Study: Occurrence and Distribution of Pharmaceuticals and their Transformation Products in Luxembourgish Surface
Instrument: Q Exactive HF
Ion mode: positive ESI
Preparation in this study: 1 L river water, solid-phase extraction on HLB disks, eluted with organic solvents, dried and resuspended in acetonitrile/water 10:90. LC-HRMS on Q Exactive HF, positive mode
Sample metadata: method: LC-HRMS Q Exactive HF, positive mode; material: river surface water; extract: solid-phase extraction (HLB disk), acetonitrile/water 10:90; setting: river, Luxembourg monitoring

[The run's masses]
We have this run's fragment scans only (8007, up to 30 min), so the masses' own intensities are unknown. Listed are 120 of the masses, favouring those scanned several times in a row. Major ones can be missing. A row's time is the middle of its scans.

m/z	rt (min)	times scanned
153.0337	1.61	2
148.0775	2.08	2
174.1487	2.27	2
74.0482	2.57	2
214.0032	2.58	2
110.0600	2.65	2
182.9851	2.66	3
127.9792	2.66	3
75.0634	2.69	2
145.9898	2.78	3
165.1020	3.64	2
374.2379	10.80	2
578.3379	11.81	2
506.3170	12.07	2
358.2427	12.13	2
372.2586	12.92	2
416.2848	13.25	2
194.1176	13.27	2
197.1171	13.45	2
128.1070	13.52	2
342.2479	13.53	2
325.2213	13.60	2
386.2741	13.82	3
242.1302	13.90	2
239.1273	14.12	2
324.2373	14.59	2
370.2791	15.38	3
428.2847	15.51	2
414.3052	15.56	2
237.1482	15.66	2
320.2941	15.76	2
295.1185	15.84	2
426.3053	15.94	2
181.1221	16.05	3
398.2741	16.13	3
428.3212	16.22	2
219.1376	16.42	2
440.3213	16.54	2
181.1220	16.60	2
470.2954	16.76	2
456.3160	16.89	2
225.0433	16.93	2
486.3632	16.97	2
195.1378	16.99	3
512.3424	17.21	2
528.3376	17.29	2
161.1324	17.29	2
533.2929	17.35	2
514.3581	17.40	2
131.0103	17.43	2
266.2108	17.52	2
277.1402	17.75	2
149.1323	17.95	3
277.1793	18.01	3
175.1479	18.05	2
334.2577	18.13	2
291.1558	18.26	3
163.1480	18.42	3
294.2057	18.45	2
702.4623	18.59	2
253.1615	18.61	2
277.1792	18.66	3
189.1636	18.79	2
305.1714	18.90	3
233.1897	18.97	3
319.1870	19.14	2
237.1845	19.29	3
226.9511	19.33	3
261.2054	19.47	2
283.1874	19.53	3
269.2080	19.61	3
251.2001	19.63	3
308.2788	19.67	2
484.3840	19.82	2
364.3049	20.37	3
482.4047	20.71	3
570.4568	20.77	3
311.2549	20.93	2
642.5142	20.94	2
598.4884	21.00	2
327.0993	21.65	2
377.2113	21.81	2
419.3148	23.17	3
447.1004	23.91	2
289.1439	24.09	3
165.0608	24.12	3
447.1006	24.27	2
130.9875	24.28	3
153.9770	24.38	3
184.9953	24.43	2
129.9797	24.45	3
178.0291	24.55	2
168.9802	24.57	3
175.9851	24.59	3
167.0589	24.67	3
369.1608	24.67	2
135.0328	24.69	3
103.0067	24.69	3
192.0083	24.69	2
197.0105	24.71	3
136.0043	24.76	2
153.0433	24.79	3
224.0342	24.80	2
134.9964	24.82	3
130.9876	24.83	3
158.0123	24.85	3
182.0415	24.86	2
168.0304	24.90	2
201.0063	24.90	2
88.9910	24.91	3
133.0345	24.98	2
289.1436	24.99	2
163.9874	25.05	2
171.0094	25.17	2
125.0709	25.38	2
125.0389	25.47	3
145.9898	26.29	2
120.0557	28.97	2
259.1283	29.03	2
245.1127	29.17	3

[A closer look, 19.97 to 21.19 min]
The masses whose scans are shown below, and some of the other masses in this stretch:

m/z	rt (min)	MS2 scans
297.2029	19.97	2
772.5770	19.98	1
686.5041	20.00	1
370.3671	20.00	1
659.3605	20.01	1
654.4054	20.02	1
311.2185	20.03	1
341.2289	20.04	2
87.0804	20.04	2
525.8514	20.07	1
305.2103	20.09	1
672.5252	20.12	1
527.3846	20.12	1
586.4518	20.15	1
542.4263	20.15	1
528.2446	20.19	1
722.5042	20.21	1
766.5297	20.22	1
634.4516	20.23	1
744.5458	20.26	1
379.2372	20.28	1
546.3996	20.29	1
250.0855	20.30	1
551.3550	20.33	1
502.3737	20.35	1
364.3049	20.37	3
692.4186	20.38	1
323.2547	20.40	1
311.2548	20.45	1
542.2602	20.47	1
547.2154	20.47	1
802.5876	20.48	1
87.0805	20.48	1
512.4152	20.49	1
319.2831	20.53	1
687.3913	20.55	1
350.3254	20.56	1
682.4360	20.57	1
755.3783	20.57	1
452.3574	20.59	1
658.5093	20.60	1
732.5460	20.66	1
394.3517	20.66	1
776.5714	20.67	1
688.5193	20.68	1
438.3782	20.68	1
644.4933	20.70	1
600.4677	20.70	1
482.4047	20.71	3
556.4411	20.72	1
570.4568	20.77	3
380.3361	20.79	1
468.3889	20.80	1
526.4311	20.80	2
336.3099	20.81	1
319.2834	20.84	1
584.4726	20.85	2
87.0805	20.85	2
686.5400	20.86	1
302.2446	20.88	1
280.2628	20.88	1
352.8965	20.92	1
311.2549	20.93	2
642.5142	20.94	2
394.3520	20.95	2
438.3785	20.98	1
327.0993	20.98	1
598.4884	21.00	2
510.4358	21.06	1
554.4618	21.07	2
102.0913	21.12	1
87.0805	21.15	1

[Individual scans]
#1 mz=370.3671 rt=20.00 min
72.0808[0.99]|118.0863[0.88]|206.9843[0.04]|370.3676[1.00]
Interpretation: Ion formula C23H48NO2+; adduct and structure open.
Assigned peaks: 72.0808 C4H10N+; 118.0863 C5H12NO2+; 370.3676 C23H48NO2+ (precursor)

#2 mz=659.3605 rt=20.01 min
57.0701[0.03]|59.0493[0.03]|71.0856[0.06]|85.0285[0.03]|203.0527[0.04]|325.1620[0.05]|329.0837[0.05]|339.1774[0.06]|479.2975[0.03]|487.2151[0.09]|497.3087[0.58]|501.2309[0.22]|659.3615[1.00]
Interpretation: Ion C31H56NaO13+, likely [M+Na]+ of C31H56O13; structure open. Likely class: Saccharolipids.
Assigned peaks: 57.0701 C4H9+; 59.0493 C3H7O+; 71.0856 C5H11+; 85.0285 C4H5O2+; 203.0527 C6H12NaO6+; 325.1620 C15H26NaO6+; 329.0837 C12H18NaO9+; 339.1774 C16H28NaO6+; 479.2975 C25H44NaO7+; 487.2151 C21H36NaO11+; 497.3087 C25H46NaO8+; 501.2309 C22H38NaO11+; 659.3615 C31H56NaO13+ (precursor)

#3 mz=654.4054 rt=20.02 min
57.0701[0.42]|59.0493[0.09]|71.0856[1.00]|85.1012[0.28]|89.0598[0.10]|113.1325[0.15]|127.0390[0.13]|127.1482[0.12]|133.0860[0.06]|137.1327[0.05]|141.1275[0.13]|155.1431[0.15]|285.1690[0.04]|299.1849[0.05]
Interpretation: Appears at about the same time as scan 2, and together they fit one molecule, C31H56O13, as [M+Na]+ there and [M+NH4]+ here. That would make the ion C31H60NO13+.
Assigned peaks: 57.0701 C4H9+; 59.0493 C3H7O+; 71.0856 C5H11+; 85.1012 C6H13+; 89.0598 C4H9O2+; 113.1325 C8H17+; 127.0390 C6H7O3+; 127.1482 C9H19+; 133.0860 C6H13O3+; 137.1327 C10H17+; 141.1275 C9H17O+; 155.1431 C10H19O+; 285.1690 C15H25O5+; 299.1849 C16H27O5+

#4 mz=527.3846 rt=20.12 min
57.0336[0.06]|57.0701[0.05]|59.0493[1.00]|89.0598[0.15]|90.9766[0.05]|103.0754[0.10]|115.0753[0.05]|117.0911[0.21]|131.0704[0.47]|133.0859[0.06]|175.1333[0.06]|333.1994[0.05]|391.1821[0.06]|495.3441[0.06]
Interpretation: Formula candidates: C32H51N2O4+, score 0.24. Low-mass fragments fit 89.0598 C4H9O2+, 59.0493 C3H7O+, 57.0336 C3H5O+.

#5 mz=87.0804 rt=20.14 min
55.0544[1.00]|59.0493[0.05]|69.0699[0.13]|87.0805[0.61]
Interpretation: Ion C5H11O+, likely [M+H]+ of C5H10O; structure open. Likely class: Organooxygen compounds.
Assigned peaks: 55.0544 C4H7+ (CH4O lost); 59.0493 C3H7O+ (C2H4 lost); 69.0699 C5H9+ (H2O lost); 87.0805 C5H11O+ (precursor)
Structure candidates for C5H10O [M+H]+, most likely first: 0.06 Pentanal, CCCCC=O; 0.05 2-Pentanone, CCCC(C)=O; 0.05 Isovaleraldehyde, CC(C)CC=O; 0.84 not listed

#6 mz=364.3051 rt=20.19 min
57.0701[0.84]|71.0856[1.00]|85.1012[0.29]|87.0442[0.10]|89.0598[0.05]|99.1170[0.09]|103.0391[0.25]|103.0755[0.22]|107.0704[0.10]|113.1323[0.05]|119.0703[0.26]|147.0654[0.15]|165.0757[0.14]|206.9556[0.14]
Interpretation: Ion C19H42NO5+, likely [M+NH4]+ of C19H38O5; structure open.
Assigned peaks: 57.0701 C4H9+; 71.0856 C5H11+; 85.1012 C6H13+; 87.0442 C4H7O2+; 99.1170 C7H15+; 103.0391 C4H7O3+; 103.0755 C5H11O2+; 107.0704 C4H11O3+; 113.1323 C8H17+; 119.0703 C5H11O3+; 147.0654 C6H11O4+; 165.0757 C6H13O5+
Structure candidates for C19H38O5 [M+NH4]+, most likely first: 0.36 2-[2-(2-tridecoxyethoxy)ethoxy]acetic acid, CCCCCCCCCCCCCOCCOCCOCC(=O)O; 0.64 not listed

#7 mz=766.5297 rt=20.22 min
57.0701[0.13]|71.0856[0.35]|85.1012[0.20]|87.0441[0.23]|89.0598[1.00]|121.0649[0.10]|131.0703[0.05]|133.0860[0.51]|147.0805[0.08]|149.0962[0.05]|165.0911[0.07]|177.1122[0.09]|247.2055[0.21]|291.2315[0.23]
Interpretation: Tentatively CCCCCCCCCc1ccc(OCCOCCOCCOCCOCCOCCOCCOCCOCCOCCOCCOCCO)cc1 or a related isomer (C39H72O13, [M+NH4]+). Likely class: Phenol ethers.
Assigned peaks: 57.0701 C4H9+; 71.0856 C5H11+; 85.1012 C6H13+; 87.0441 C4H7O2+; 89.0598 C4H9O2+; 121.0649 C8H9O+; 131.0703 C6H11O3+; 133.0860 C6H13O3+; 147.0805 C10H11O+; 149.0962 C10H13O+; 165.0911 C10H13O2+; 177.1122 C8H17O4+; 247.2055 C17H27O+; 291.2315 C19H31O2+
Structure candidates for C39H72O13 [M+NH4]+, most likely first: 0.34 CCCCCCCCCc1ccc(OCCOCCOCCOCCOCCOCCOCCOCCOCCOCCOCCOCCO)cc1; 0.10 CCCCCCC(C)(C)c1ccc(OCCOCCOCCOCCOCCOCCOCCOCCOCCOCCOCCOCCO)cc1; 0.06 CCC(C)CCC(CC)c1ccc(OCCOCCOCCOCCOCCOCCOCCOCCOCCOCCOCCOCCO)cc1; 0.03 CCCCC(CCCC)c1ccc(OCCOCCOCCOCCOCCOCCOCCOCCOCCOCCOCCOCCO)cc1; 0.47 not listed

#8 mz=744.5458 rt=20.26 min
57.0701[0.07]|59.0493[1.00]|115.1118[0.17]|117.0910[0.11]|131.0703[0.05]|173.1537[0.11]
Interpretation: Best ion formula, uncertain: C37H78NO13+.
Assigned peaks: 57.0701 C4H9+; 59.0493 C3H7O+; 115.1118 C7H15O+; 117.0910 C6H13O2+; 131.0703 C6H11O3+; 173.1537 C10H21O2+

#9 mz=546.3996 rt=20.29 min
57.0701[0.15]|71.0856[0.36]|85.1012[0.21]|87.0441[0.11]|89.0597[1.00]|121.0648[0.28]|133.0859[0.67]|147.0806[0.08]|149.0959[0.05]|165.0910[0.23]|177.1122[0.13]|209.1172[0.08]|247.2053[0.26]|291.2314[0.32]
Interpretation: Ion C29H56NO8+, likely [M+NH4]+ of C29H52O8; structure open.
Assigned peaks: 57.0701 C4H9+; 71.0856 C5H11+; 85.1012 C6H13+; 87.0441 C4H7O2+; 121.0648 C8H9O+; 147.0806 C10H11O+; 149.0959 C10H13O+; 165.0910 C10H13O2+; 209.1172 C12H17O3+; 247.2053 C17H27O+; 291.2314 C19H31O2+
Structure candidates for C29H52O8 [M+NH4]+, most likely first: 0.49 CCCCCCCCCc1ccc(OCCOCCOCCOCCOCCOCCOCCO)cc1; 0.06 CCCCCCC(C)(C)c1ccc(OCCOCCOCCOCCOCCOCCOCCO)cc1; 0.05 CCC(C)CCC(CC)c1ccc(OCCOCCOCCOCCOCCOCCOCCO)cc1; 0.03 CC(C)CCCCCCc1ccc(OCCOCCOCCOCCOCCOCCOCCO)cc1; 0.37 not listed

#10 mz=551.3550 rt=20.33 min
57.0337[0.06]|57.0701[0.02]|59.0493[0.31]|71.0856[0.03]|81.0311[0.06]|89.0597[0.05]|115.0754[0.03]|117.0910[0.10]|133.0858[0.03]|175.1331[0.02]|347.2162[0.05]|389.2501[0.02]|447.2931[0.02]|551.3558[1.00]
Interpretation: Comes out with scan 9, and together they fit one molecule, C29H52O8, as [M+NH4]+ there and [M+Na]+ here. The ion is then C29H52NaO8+.
Assigned peaks: 57.0337 C3H5O+; 57.0701 C4H9+; 59.0493 C3H7O+; 71.0856 C5H11+; 81.0311 C3H6NaO+; 115.0754 C6H11O2+; 117.0910 C6H13O2+; 175.1331 C9H19O3+; 389.2501 C18H38NaO7+; 551.3558 C29H52NaO8+ (precursor)

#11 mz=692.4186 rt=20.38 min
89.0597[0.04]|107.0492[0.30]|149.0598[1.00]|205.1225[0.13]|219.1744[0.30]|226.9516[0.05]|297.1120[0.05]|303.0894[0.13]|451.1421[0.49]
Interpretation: Formula candidates: C32H63NNaO13+, score 0.10.

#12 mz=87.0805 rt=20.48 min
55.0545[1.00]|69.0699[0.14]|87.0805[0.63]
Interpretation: Ion C5H11O+, likely [M+H]+ of C5H10O; structure open.
Assigned peaks: 55.0545 C4H7+ (CH4O lost); 69.0699 C5H9+ (H2O lost); 87.0805 C5H11O+ (precursor)
Structure candidates for C5H10O [M+H]+, most likely first: 0.06 Pentanal, CCCCC=O; 0.05 2-Pentanone, CCCC(C)=O; 0.05 Isovaleraldehyde, CC(C)CC=O; 0.84 not listed

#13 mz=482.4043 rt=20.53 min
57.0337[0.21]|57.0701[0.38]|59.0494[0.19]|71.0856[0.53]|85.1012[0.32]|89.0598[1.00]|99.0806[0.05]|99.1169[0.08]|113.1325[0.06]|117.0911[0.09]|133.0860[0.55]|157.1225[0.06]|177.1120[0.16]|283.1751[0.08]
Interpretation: Ion C25H56NO7+, likely [M+NH4]+ of C25H52O7; structure open. Likely class: Organooxygen compounds.
Assigned peaks: 57.0337 C3H5O+; 57.0701 C4H9+; 59.0494 C3H7O+; 71.0856 C5H11+; 85.1012 C6H13+; 99.0806 C6H11O+; 99.1169 C7H15+; 113.1325 C8H17+; 117.0911 C6H13O2+; 157.1225 C9H17O2+; 283.1751 C12H27O7+

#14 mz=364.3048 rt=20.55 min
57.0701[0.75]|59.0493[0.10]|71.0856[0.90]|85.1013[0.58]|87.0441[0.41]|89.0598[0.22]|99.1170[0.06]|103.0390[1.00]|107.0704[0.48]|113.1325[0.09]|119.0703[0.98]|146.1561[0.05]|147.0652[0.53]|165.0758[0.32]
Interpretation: Ion C19H42NO5+, likely [M+NH4]+ of C19H38O5; structure open.
Assigned peaks: 57.0701 C4H9+; 59.0493 C3H7O+; 71.0856 C5H11+; 85.1013 C6H13+; 87.0441 C4H7O2+; 99.1170 C7H15+; 103.0390 C4H7O3+; 107.0704 C4H11O3+; 113.1325 C8H17+; 119.0703 C5H11O3+; 147.0652 C6H11O4+; 165.0758 C6H13O5+
Structure candidates for C19H38O5 [M+NH4]+, most likely first: 0.36 2-[2-(2-tridecoxyethoxy)ethoxy]acetic acid, CCCCCCCCCCCCCOCCOCCOCC(=O)O; 0.64 not listed

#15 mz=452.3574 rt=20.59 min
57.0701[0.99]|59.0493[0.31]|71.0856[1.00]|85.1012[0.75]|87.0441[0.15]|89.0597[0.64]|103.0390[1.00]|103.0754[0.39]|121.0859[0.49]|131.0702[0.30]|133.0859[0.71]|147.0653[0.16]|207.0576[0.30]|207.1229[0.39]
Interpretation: Ion C23H50NO7+, likely [M+NH4]+ of C23H46O7; structure open.
Assigned peaks: 57.0701 C4H9+; 59.0493 C3H7O+; 71.0856 C5H11+; 85.1012 C6H13+; 87.0441 C4H7O2+; 89.0597 C4H9O2+; 103.0390 C4H7O3+; 103.0754 C5H11O2+; 121.0859 C5H13O3+; 131.0702 C6H11O3+; 133.0859 C6H13O3+; 147.0653 C6H11O4+; 207.1229 C9H19O5+

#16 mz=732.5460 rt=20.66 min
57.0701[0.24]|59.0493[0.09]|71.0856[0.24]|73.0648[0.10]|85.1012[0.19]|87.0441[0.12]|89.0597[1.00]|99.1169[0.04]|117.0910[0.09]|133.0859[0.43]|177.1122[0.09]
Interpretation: Ion C36H78NO13+, likely [M+NH4]+ of C36H74O13; structure open. Likely class: Organooxygen compounds.
Assigned peaks: 57.0701 C4H9+; 59.0493 C3H7O+; 71.0856 C5H11+; 73.0648 C4H9O+; 85.1012 C6H13+; 87.0441 C4H7O2+; 89.0597 C4H9O2+; 99.1169 C7H15+; 117.0910 C6H13O2+; 133.0859 C6H13O3+; 177.1122 C8H17O4+
Structure candidates for C36H74O13 [M+NH4]+, most likely first: 0.46 CCCCCCCCCCCCOCCOCCOCCOCCOCCOCCOCCOCCOCCOCCOCCOCCO; 0.54 not listed

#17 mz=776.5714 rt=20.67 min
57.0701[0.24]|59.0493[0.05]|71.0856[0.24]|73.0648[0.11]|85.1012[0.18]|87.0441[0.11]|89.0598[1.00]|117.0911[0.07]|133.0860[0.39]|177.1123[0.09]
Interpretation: Ion C38H82NO14+, likely [M+NH4]+ of C38H78O14; structure open.
Assigned peaks: 57.0701 C4H9+; 59.0493 C3H7O+; 71.0856 C5H11+; 73.0648 C4H9O+; 85.1012 C6H13+; 87.0441 C4H7O2+; 89.0598 C4H9O2+; 117.0911 C6H13O2+; 133.0860 C6H13O3+; 177.1123 C8H17O4+
Structure candidates for C38H78O14 [M+NH4]+, most likely first: 0.47 CCCCCCCCCCCCOCCOCCOCCOCCOCCOCCOCCOCCOCCOCCOCCOCCOCCO; 0.53 not listed

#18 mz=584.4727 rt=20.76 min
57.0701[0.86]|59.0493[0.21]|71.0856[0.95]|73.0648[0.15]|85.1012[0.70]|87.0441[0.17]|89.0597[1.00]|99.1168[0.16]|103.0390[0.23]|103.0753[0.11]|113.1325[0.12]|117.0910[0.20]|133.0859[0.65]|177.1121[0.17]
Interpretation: Ion C30H66NO9+, likely [M+NH4]+ of C30H62O9; structure open.
Assigned peaks: 57.0701 C4H9+; 59.0493 C3H7O+; 71.0856 C5H11+; 73.0648 C4H9O+; 85.1012 C6H13+; 87.0441 C4H7O2+; 89.0597 C4H9O2+; 99.1168 C7H15+; 103.0390 C4H7O3+; 103.0753 C5H11O2+; 113.1325 C8H17+; 117.0910 C6H13O2+; 133.0859 C6H13O3+; 177.1121 C8H17O4+
Structure candidates for C30H62O9 [M+NH4]+, most likely first: 0.50 CCCCCCCCCCCCCCOCCOCCOCCOCCOCCOCCOCCOCCO; 0.50 not listed

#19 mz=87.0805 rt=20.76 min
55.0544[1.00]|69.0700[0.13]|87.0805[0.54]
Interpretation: Ion C5H11O+, likely [M+H]+ of C5H10O; structure open.
Assigned peaks: 55.0544 C4H7+ (CH4O lost); 69.0700 C5H9+ (H2O lost); 87.0805 C5H11O+ (precursor)
Structure candidates for C5H10O [M+H]+, most likely first: 0.06 Pentanal, CCCCC=O; 0.05 2-Pentanone, CCCC(C)=O; 0.05 Isovaleraldehyde, CC(C)CC=O; 0.84 not listed

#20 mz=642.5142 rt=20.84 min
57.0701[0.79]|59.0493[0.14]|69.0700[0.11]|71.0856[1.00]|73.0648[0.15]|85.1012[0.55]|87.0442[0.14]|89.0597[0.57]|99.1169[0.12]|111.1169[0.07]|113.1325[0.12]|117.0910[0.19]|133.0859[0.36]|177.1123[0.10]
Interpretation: Ion C33H72NO10+, likely [M+NH4]+ of C33H68O10; structure open.
Assigned peaks: 57.0701 C4H9+; 59.0493 C3H7O+; 69.0700 C5H9+; 71.0856 C5H11+; 73.0648 C4H9O+; 85.1012 C6H13+; 87.0442 C4H7O2+; 89.0597 C4H9O2+; 99.1169 C7H15+; 111.1169 C8H15+; 113.1325 C8H17+; 117.0910 C6H13O2+; 133.0859 C6H13O3+; 177.1123 C8H17O4+

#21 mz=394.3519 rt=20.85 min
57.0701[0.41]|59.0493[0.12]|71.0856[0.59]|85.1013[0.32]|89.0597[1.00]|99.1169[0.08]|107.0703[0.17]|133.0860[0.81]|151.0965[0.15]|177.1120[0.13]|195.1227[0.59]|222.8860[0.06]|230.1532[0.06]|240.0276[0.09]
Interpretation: Ion C21H48NO5+, likely [M+NH4]+ of C21H44O5; structure open.
Assigned peaks: 57.0701 C4H9+; 59.0493 C3H7O+; 71.0856 C5H11+; 85.1013 C6H13+; 99.1169 C7H15+; 107.0703 C4H11O3+; 151.0965 C6H15O4+; 195.1227 C8H19O5+

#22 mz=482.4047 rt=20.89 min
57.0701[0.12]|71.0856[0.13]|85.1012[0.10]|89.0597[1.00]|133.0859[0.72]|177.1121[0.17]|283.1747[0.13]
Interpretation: Ion C25H56NO7+, likely [M+NH4]+ of C25H52O7; structure open. Likely class: Organooxygen compounds.
Assigned peaks: 57.0701 C4H9+; 71.0856 C5H11+; 85.1012 C6H13+; 283.1747 C12H27O7+

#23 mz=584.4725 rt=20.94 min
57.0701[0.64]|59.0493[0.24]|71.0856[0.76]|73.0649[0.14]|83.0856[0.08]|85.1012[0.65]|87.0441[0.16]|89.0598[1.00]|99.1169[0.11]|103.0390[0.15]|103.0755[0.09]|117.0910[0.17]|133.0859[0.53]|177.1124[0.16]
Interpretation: Ion C30H66NO9+, likely [M+NH4]+ of C30H62O9; structure open. Likely class: Organooxygen compounds.
Assigned peaks: 57.0701 C4H9+; 59.0493 C3H7O+; 71.0856 C5H11+; 73.0649 C4H9O+; 83.0856 C6H11+; 85.1012 C6H13+; 87.0441 C4H7O2+; 89.0598 C4H9O2+; 99.1169 C7H15+; 103.0390 C4H7O3+; 103.0755 C5H11O2+; 117.0910 C6H13O2+; 133.0859 C6H13O3+; 177.1124 C8H17O4+
Structure candidates for C30H62O9 [M+NH4]+, most likely first: 0.50 CCCCCCCCCCCCCCOCCOCCOCCOCCOCCOCCOCCOCCO; 0.50 not listed

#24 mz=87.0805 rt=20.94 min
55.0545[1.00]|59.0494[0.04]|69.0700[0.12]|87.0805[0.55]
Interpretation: Ion C5H11O+, likely [M+H]+ of C5H10O; structure open.
Assigned peaks: 55.0545 C4H7+ (CH4O lost); 59.0494 C3H7O+ (C2H4 lost); 69.0700 C5H9+ (H2O lost); 87.0805 C5H11O+ (precursor)
Structure candidates for C5H10O [M+H]+, most likely first: 0.06 Pentanal, CCCCC=O; 0.05 2-Pentanone, CCCC(C)=O; 0.05 Isovaleraldehyde, CC(C)CC=O; 0.84 not listed

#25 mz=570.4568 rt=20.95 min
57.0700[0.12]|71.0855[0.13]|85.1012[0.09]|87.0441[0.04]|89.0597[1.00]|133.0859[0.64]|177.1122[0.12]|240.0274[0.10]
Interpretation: Ion C29H64NO9+, likely [M+NH4]+ of C29H60O9; structure open.
Assigned peaks: 57.0700 C4H9+; 71.0855 C5H11+; 85.1012 C6H13+; 87.0441 C4H7O2+; 89.0597 C4H9O2+; 133.0859 C6H13O3+; 177.1122 C8H17O4+
Structure candidates for C29H60O9 [M+NH4]+, most likely first: 0.24 CCCCCCCCCCCCCOCCOCCOCCOCCOCCOCCOCCOCCO; 0.10 CCCCCCCCCCCC(C)OCCOCCOCCOCCOCCOCCOCCOCCO; 0.05 CCCCCCCCCCOCCOCCOCCOCCOCCOCCOCCOCCOC(C)C; 0.03 CC(C)CCCCCCCCCCOCCOCCOCCOCCOCCOCCOCCOCCO; 0.58 not listed

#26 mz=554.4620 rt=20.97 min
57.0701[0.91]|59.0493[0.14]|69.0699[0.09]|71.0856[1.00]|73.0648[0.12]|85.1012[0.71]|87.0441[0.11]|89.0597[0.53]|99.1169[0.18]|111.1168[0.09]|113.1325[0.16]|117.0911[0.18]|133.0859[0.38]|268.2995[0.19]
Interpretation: Ion C29H64NO8+, likely [M+NH4]+ of C29H60O8; structure open.
Assigned peaks: 57.0701 C4H9+; 59.0493 C3H7O+; 69.0699 C5H9+; 71.0856 C5H11+; 73.0648 C4H9O+; 85.1012 C6H13+; 87.0441 C4H7O2+; 99.1169 C7H15+; 111.1168 C8H15+; 113.1325 C8H17+; 117.0911 C6H13O2+; 268.2995 C18H38N+
Structure candidates for C29H60O8 [M+NH4]+, most likely first: 0.24 CCCCCCCCCCCCOCC(C)OCC(C)OCC(C)OCCOCCOCCOCCO; 0.08 CCCCCCCCCCCCCOCC(C)OCC(C)OCCOCCOCCOCCOCCO; 0.06 CCCCCCCCCCCCCCOCC(C)OCCOCCOCCOCCOCCOCCO; 0.06 CCCCCCCCCCCCCCCOCCOCCOCCOCCOCCOCCOCCO; 0.04 CCCCCCCCCCCOCC(C)OCC(C)OCC(C)OCC(C)OCCOCCOCCO (in silico); 0.52 not listed

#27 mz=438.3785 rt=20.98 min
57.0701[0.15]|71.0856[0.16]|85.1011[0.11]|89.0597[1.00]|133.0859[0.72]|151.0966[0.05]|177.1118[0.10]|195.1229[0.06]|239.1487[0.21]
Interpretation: Ion C23H52NO6+, likely [M+NH4]+ of C23H48O6; structure open.
Assigned peaks: 57.0701 C4H9+; 71.0856 C5H11+; 85.1011 C6H13+; 151.0966 C6H15O4+; 195.1229 C8H19O5+; 239.1487 C10H23O6+

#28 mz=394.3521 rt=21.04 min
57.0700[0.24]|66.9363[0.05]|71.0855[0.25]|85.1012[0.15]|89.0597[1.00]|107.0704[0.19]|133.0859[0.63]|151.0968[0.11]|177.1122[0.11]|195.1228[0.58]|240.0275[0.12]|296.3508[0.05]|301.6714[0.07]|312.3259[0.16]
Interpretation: Ion C21H48NO5+, likely [M+NH4]+ of C21H44O5; structure open.
Assigned peaks: 57.0700 C4H9+; 71.0855 C5H11+; 85.1012 C6H13+; 107.0704 C4H11O3+; 151.0968 C6H15O4+; 195.1228 C8H19O5+; 312.3259 C20H42NO+

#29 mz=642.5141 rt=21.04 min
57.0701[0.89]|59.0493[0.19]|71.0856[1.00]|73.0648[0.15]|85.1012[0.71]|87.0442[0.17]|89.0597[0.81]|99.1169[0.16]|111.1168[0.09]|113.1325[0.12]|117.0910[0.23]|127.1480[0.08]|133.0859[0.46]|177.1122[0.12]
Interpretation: Ion C33H72NO10+, likely [M+NH4]+ of C33H68O10; structure open. Likely class: Organooxygen compounds.
Assigned peaks: 57.0701 C4H9+; 59.0493 C3H7O+; 71.0856 C5H11+; 73.0648 C4H9O+; 85.1012 C6H13+; 87.0442 C4H7O2+; 89.0597 C4H9O2+; 99.1169 C7H15+; 111.1168 C8H15+; 113.1325 C8H17+; 117.0910 C6H13O2+; 127.1480 C9H19+; 133.0859 C6H13O3+; 177.1122 C8H17O4+

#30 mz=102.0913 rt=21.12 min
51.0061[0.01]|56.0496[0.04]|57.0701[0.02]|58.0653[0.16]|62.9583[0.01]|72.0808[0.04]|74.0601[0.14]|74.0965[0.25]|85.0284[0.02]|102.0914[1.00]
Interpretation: Ion formula C5H12NO+; adduct and structure open.
Assigned peaks: 56.0496 C3H6N+ (C2H6O lost); 57.0701 C4H9+ (CH3NO lost); 58.0653 C3H8N+ (C2H4O lost); 72.0808 C4H10N+ (CH2O lost); 74.0601 C3H8NO+ (C2H4 lost); 74.0965 C4H12N+ (CO lost); 102.0914 C5H12NO+ (precursor)

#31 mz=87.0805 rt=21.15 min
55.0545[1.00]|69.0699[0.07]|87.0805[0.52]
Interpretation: Ion C5H11O+, likely [M+H]+ of C5H10O; structure open. Likely class: Organooxygen compounds.
Assigned peaks: 55.0545 C4H7+ (CH4O lost); 69.0699 C5H9+ (H2O lost); 87.0805 C5H11O+ (precursor)
Structure candidates for C5H10O [M+H]+, most likely first: 0.06 Pentanal, CCCCC=O; 0.05 2-Pentanone, CCCC(C)=O; 0.05 Isovaleraldehyde, CC(C)CC=O; 0.84 not listed

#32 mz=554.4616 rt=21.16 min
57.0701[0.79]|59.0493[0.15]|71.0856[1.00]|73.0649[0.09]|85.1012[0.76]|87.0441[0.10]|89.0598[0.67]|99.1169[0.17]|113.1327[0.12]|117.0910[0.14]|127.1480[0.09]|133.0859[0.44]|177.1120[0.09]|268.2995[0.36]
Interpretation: Ion formula C29H64NO8+; adduct and structure open. Likely class: Organooxygen compounds.
Assigned peaks: 57.0701 C4H9+; 59.0493 C3H7O+; 71.0856 C5H11+; 73.0649 C4H9O+; 85.1012 C6H13+; 87.0441 C4H7O2+; 99.1169 C7H15+; 113.1327 C8H17+; 117.0910 C6H13O2+; 127.1480 C9H19+; 268.2995 C18H38N+

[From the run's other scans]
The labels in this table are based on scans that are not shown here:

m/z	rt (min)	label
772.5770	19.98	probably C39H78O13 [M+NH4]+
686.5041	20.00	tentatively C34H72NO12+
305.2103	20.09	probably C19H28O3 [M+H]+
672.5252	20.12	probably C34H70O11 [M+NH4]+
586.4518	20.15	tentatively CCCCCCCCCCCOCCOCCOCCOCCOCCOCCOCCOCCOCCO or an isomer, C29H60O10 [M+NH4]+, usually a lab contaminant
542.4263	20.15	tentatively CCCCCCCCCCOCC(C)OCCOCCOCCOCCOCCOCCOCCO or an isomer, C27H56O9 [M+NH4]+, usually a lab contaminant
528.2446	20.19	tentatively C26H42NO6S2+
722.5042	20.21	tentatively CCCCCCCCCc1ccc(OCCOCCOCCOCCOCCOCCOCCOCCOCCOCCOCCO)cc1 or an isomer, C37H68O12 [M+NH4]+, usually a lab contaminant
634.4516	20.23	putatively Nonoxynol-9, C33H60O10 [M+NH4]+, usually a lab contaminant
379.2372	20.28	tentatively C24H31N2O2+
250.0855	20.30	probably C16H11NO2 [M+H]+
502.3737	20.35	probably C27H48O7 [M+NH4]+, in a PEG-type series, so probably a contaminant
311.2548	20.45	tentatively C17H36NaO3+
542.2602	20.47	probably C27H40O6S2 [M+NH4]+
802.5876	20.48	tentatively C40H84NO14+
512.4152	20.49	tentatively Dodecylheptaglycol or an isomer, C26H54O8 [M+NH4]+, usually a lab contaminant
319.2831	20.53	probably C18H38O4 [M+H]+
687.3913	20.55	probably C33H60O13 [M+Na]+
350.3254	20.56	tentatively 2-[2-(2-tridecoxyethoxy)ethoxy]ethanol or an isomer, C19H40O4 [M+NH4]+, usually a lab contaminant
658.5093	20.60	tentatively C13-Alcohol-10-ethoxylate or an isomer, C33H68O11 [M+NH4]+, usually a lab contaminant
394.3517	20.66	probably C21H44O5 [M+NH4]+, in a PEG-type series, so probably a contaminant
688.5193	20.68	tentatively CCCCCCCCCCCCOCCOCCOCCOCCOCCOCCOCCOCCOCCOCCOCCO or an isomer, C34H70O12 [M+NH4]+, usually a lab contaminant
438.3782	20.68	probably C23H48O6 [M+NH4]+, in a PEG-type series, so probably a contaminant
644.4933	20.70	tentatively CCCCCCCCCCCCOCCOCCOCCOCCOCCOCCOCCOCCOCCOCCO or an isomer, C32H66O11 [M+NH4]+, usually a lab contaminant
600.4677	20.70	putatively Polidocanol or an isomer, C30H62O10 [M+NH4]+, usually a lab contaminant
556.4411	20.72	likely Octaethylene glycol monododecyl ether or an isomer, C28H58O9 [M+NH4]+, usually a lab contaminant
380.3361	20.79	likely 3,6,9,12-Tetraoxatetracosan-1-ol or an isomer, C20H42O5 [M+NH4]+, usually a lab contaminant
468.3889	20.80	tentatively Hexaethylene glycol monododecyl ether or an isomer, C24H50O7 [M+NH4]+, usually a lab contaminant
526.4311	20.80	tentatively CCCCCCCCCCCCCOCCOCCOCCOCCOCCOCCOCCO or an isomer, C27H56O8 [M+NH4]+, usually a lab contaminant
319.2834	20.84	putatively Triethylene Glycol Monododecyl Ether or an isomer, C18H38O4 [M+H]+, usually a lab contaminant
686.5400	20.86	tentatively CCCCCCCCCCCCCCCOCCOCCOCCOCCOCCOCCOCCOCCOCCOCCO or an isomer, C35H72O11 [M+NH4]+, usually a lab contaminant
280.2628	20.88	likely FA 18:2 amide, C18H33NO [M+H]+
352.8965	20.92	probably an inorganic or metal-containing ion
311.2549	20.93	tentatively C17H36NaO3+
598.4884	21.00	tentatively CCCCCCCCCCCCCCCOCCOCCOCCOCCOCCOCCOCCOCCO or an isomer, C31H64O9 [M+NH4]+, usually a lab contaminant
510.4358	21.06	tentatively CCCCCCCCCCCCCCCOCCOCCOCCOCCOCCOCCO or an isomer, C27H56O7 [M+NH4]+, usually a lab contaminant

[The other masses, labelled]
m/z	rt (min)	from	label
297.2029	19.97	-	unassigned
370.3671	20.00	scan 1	C23H48NO2+
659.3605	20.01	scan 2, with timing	probably [M+Na]+ of the molecule that gives 654.4054 (C31H56O13)
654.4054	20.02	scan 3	probably C31H56O13 [M+NH4]+
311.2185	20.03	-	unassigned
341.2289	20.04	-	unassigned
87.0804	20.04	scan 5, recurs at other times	probably C5H10O [M+H]+ (perhaps background, or a peak's tail)
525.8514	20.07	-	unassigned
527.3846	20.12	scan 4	unassigned
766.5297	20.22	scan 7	tentatively CCCCCCCCCc1ccc(OCCOCCOCCOCCOCCOCCOCCOCCOCCOCCOCCOCCO)cc1 or an isomer, C39H72O13 [M+NH4]+, usually a lab contaminant
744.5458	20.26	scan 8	tentatively C37H78NO13+
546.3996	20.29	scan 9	probably C29H52O8 [M+NH4]+, in a PEG-type series, so probably a contaminant
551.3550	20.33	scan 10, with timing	probably [M+Na]+ of the molecule that gives 546.3996 (C29H52O8), in a PEG-type series, so probably a contaminant
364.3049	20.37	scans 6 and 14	probably C19H38O5 [M+NH4]+
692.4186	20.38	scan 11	unassigned
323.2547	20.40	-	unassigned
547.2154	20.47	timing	probably [M+Na]+ of the molecule that gives 542.2602 (C27H40O6S2)
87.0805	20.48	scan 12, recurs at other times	probably C5H10O [M+H]+ (perhaps background, or a peak's tail)
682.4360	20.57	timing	probably [M+NH4]+ of the molecule that gives 687.3913 (C33H60O13)
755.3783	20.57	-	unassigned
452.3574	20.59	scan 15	probably C23H46O7 [M+NH4]+
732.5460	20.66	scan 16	probably C36H74O13 [M+NH4]+, in a PEG-type series, so probably a contaminant
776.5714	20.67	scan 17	probably C38H78O14 [M+NH4]+, in a PEG-type series, so probably a contaminant
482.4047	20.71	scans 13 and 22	probably C25H52O7 [M+NH4]+, in a PEG-type series, so probably a contaminant
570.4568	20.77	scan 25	probably C29H60O9 [M+NH4]+, in a PEG-type series, so probably a contaminant
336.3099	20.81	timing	probably [M+NH4]+ of the molecule that gives 319.2834 (putatively Triethylene Glycol Monododecyl Ether or an isomer), usually a lab contaminant
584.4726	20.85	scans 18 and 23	probably C30H62O9 [M+NH4]+
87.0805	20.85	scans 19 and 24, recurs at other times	probably C5H10O [M+H]+ (perhaps background, or a peak's tail)
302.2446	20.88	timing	probably [M+Na]+ of the molecule that gives 280.2628 (likely FA 18:2 amide)
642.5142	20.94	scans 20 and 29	probably C33H68O10 [M+NH4]+, in a PEG-type series, so probably a contaminant
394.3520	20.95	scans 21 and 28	probably C21H44O5 [M+NH4]+, in a PEG-type series, so probably a contaminant
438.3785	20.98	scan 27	probably C23H48O6 [M+NH4]+, in a PEG-type series, so probably a contaminant
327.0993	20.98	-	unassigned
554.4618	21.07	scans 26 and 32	probably C29H60O8 [M+NH4]+, in a PEG-type series, so probably a contaminant
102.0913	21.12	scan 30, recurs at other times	C5H12NO+ (perhaps background, or a peak's tail)
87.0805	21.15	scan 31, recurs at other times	probably C5H10O [M+H]+ (perhaps background, or a peak's tail)

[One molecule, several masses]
- At 20.02 min, 2 masses probably come from one molecule, C31H56O13: 654.4054 [M+NH4]+ and 659.3605 [M+Na]+.
- At 20.29 min, 2 masses probably come from one molecule, C29H52O8, in a PEG-type series, so probably a contaminant: 546.3996 [M+NH4]+ and 551.3550 [M+Na]+.
- At 20.47 min, 2 masses probably come from one molecule, C27H40O6S2: 542.2602 [M+NH4]+ and 547.2154 [M+Na]+.
- At 20.55 min, 2 masses probably come from one molecule, C33H60O13: 687.3913 [M+Na]+ and 682.4360 [M+NH4]+.
- At 20.84 min, 2 masses probably come from one molecule, putatively Triethylene Glycol Monododecyl Ether or an isomer (C18H38O4), usually a lab contaminant: 319.2834 [M+H]+ and 336.3099 [M+NH4]+.
- At 20.88 min, 2 masses probably come from one molecule, likely FA 18:2 amide (C18H33NO): 280.2628 [M+H]+ and 302.2446 [M+Na]+.